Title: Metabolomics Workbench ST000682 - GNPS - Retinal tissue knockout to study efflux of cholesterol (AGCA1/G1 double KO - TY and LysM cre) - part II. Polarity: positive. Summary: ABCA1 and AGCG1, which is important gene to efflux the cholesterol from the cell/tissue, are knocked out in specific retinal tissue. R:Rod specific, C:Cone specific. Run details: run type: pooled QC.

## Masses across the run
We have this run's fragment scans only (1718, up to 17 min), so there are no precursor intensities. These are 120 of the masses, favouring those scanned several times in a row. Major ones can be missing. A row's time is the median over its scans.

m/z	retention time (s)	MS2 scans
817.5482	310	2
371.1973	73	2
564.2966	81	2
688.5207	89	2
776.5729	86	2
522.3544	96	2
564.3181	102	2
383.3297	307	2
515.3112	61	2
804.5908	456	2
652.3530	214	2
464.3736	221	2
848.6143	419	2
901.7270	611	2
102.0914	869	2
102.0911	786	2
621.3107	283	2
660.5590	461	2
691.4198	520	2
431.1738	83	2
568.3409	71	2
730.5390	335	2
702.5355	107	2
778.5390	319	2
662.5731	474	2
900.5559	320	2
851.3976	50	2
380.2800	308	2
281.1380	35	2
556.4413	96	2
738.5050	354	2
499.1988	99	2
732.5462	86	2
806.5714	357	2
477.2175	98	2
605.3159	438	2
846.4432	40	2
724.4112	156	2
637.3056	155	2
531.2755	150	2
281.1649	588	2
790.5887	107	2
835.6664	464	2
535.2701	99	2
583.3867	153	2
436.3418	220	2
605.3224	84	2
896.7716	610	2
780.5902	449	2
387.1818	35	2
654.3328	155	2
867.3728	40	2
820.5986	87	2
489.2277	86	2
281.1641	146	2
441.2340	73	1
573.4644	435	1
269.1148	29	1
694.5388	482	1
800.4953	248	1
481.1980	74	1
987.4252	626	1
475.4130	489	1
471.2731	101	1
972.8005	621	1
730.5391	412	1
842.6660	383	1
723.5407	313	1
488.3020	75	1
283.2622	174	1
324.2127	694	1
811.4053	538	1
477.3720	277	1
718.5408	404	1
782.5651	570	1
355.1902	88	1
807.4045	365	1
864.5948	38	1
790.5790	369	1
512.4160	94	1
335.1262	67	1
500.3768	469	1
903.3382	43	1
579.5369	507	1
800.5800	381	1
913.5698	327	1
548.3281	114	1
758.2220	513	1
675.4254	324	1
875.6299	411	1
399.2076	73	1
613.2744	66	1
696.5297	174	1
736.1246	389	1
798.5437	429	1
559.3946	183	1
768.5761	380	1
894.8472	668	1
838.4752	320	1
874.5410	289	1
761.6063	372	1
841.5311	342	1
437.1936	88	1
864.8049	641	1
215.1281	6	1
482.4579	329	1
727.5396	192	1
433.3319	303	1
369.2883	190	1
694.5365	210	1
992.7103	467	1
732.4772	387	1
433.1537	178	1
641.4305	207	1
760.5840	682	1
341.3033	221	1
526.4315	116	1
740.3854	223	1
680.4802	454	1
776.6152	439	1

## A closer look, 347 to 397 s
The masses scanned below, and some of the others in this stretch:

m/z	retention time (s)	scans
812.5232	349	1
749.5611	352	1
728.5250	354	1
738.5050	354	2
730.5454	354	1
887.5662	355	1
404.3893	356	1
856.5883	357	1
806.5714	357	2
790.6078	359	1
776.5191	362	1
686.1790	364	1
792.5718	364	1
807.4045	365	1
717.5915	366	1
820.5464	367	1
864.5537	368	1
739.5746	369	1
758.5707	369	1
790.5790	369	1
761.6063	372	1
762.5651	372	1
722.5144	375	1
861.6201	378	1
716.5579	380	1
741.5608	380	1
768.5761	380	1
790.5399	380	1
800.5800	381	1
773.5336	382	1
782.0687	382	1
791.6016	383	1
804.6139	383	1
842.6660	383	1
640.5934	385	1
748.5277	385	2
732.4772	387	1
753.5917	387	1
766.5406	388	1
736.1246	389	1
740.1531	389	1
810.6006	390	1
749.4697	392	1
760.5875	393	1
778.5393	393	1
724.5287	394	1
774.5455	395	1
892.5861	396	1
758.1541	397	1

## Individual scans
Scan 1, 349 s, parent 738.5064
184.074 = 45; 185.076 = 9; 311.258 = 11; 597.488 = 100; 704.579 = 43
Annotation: Ion formula C41H73NO8P+; adduct and structure open. Class: Glycerophospholipids.
Assigned peaks: 597.488 C39H65O4+ | 311.258 C19H35O3+ | 184.074 C5H15NO4P+

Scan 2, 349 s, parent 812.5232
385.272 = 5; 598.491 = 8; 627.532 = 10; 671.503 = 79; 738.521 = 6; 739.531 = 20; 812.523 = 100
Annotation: [M+H]+ of PE 42:10, C47H74NO8P (rule-based lipid annotation).
Assigned peaks: 812.523 precursor | 739.531 C45H74NO5P+• | 738.521 C45H73NO5P+ (loss of C2H2O3) | 671.503 C45H67O4+ | 627.532 C41H71O4+

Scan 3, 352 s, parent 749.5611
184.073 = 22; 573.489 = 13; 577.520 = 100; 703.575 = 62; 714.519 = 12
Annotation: Best ion formula, uncertain: C43H78N2O6P+.

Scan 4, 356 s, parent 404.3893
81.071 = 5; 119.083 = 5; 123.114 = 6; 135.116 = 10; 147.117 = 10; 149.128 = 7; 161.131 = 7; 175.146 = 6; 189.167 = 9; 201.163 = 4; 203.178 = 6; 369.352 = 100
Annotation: Ion formula C27H50NO+; adduct and structure open. Class: Steroids and steroid derivatives.
Assigned peaks: 369.352 C27H45+ (loss of H2O + NH3) | 203.178 C15H23+ | 201.163 C15H21+ | 147.117 C11H15+ | 135.116 C10H15+ | 81.071 C6H9+

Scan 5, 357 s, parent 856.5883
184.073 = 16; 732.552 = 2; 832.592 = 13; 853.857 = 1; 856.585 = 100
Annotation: Lipid: PC 42:9 (C50H82NO8P, [M+H]+).
Assigned peaks: 856.585 precursor | 184.073 C5H15NO4P+

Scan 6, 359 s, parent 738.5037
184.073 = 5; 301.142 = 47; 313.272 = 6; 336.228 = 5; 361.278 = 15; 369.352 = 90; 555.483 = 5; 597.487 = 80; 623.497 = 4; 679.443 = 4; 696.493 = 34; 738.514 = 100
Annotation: Precursor ion composition C41H73NO8P+; no structure assigned.
Assigned peaks: 738.514 precursor | 696.493 C39H71NO7P+ (loss of C2H2O) | 597.487 C39H65O4+ | 369.352 C27H45+ | 361.278 C26H35N+• | 336.228 C16H35NO4P+ | 313.272 C19H37O3+ | 184.073 C5H15NO4P+

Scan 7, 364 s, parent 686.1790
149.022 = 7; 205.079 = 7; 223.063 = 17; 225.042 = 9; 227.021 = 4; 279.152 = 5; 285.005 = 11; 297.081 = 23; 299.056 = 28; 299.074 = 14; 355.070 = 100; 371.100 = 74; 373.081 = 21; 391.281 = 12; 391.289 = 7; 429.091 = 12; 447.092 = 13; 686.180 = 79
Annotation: Reads as siloxane background ion.

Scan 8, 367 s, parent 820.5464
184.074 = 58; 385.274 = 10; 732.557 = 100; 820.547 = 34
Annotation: Best ion formula, uncertain: C46H79NO9P+.

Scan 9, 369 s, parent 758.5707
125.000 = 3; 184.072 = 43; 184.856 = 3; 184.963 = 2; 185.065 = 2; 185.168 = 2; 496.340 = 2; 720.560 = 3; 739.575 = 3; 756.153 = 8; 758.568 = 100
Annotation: Level 3: PC 34:2 | C42H80NO8P | [M+H]+.
Assigned peaks: 758.568 precursor | 496.340 C24H51NO7P+ | 184.072 C5H15NO4P+ | 125.000 C2H6O4P+

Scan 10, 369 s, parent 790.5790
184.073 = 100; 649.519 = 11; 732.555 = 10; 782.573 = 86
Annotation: ether phosphatidylcholine; PC O-38:7; C46H80NO7P; [M+H]+. Sum composition; the individual chains are not resolved.
Assigned peaks: 184.073 C5H15NO4P+

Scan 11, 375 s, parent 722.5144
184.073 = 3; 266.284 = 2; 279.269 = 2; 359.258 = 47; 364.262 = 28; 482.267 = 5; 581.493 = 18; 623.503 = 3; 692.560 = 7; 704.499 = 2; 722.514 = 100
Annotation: Ion formula C41H73NO7P+; adduct and structure open. Class: Glycerophospholipids.
Assigned peaks: 722.514 precursor | 704.499 C41H71NO6P+ (loss of H2O) | 623.503 C41H67O4+ | 581.493 C39H65O3+ | 482.267 C25H41NO6P+ | 359.258 C23H35O3+ | 279.269 C19H35O+ | 266.284 C18H36N+ | 184.073 C5H15NO4P+

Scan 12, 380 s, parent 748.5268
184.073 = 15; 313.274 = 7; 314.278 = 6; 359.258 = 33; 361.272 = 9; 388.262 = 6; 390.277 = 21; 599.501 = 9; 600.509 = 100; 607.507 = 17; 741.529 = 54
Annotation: Ion formula C43H75NO7P+; adduct and structure open. Class: Glycerophospholipids.
Assigned peaks: 607.507 C41H67O3+ | 600.509 C35H71NO4P+ | 599.501 C39H67O4+ | 361.272 C23H37O3+ | 359.258 C23H35O3+ | 313.274 C19H37O3+ | 184.073 C5H15NO4P+

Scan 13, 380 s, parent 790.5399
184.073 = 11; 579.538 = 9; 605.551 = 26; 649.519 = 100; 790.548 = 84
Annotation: Level 4: C45H77NO8P+.
Assigned peaks: 649.519 C43H69O4+ | 605.551 C39H73O4+ | 184.073 C5H15NO4P+

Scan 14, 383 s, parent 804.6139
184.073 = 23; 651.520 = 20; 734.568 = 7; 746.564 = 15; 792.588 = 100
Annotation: Best ion formula, uncertain: C44H87NO9P+. Much of the strong signal is not assigned to this ion.

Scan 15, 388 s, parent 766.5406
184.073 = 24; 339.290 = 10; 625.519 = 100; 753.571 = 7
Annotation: Ion formula C43H77NO8P+; adduct and structure open. Class: Glycerophospholipids.
Assigned peaks: 625.519 C41H69O4+ | 339.290 C21H39O3+ | 184.073 C5H15NO4P+

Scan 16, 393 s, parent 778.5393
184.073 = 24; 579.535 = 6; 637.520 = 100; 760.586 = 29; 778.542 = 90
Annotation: Ion formula C44H77NO8P+; adduct and structure open. Class: Glycerophospholipids.
Assigned peaks: 778.542 precursor | 637.520 C42H69O4+ | 579.535 C37H71O4+ | 184.073 C5H15NO4P+

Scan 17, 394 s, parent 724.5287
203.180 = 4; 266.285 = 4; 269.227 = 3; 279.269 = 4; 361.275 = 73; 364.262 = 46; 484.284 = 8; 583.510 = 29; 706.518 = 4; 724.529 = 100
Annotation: Ion formula C41H75NO7P+; adduct and structure open. Class: Glycerophospholipids.
Assigned peaks: 724.529 precursor | 706.518 C41H73NO6P+ (loss of H2O) | 583.510 C39H67O3+ | 484.284 C25H43NO6P+ | 361.275 C23H37O3+ | 279.269 C19H35O+ | 269.227 C20H29+ | 266.285 C18H36N+ | 203.180 C15H23+

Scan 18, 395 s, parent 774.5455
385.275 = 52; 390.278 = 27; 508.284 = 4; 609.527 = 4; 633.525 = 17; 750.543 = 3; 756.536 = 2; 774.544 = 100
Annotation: Ion formula C45H77NO7P+; adduct and structure open. Class: Glycerophospholipids.
Assigned peaks: 774.544 precursor | 756.536 C45H75NO6P+ (loss of H2O) | 633.525 C43H69O3+ | 508.284 C27H43NO6P+ | 385.275 C25H37O3+

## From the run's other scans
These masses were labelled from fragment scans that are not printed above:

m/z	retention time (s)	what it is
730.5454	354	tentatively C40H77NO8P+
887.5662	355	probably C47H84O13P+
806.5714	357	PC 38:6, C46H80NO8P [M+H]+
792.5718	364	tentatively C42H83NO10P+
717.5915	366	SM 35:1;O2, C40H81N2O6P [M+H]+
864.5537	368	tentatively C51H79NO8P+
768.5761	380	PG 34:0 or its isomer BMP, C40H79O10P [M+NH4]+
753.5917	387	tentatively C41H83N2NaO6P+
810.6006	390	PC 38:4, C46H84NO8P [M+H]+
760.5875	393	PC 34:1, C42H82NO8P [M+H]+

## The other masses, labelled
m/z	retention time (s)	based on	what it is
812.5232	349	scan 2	PE 42:10, C47H74NO8P [M+H]+
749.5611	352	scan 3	tentatively C43H78N2O6P+
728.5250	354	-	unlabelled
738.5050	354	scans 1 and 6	C41H73NO8P+
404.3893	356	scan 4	C27H50NO+
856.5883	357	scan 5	PC 42:9, C50H82NO8P [M+H]+
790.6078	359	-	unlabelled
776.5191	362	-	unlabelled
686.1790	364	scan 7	probably a siloxane background ion
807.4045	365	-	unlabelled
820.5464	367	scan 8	tentatively C46H79NO9P+
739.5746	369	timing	probably [M+Na]+ of the molecule that gives 717.5915 (SM 35:1;O2)
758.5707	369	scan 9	PC 34:2, C42H80NO8P [M+H]+
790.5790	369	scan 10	PC O-38:7, C46H80NO7P [M+H]+
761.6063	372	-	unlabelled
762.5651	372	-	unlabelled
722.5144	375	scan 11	C41H73NO7P+
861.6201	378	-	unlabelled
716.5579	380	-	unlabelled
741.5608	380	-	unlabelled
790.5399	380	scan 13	C45H77NO8P+
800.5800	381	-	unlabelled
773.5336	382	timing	probably [M+Na]+ of the molecule that gives 768.5761 (PG 34:0 or its isomer BMP)
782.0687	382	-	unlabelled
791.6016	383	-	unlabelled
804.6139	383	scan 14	tentatively C44H87NO9P+ (the spectrum may be mixed)
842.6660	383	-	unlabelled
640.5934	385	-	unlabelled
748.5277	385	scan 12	C43H75NO7P+
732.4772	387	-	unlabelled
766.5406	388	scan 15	C43H77NO8P+
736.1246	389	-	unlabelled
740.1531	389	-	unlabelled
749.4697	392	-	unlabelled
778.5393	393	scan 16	C44H77NO8P+
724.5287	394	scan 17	C41H75NO7P+
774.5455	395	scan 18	C45H77NO7P+
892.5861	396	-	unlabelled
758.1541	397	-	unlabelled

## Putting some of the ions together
- At 366 s, 2 masses probably come from one molecule, SM 35:1;O2 (C40H81N2O6P): 717.5915 [M+H]+ and 739.5746 [M+Na]+.
- At 380 s, 2 masses probably come from one molecule, PG 34:0 or its isomer BMP (C40H79O10P): 768.5761 [M+NH4]+ and 773.5336 [M+Na]+.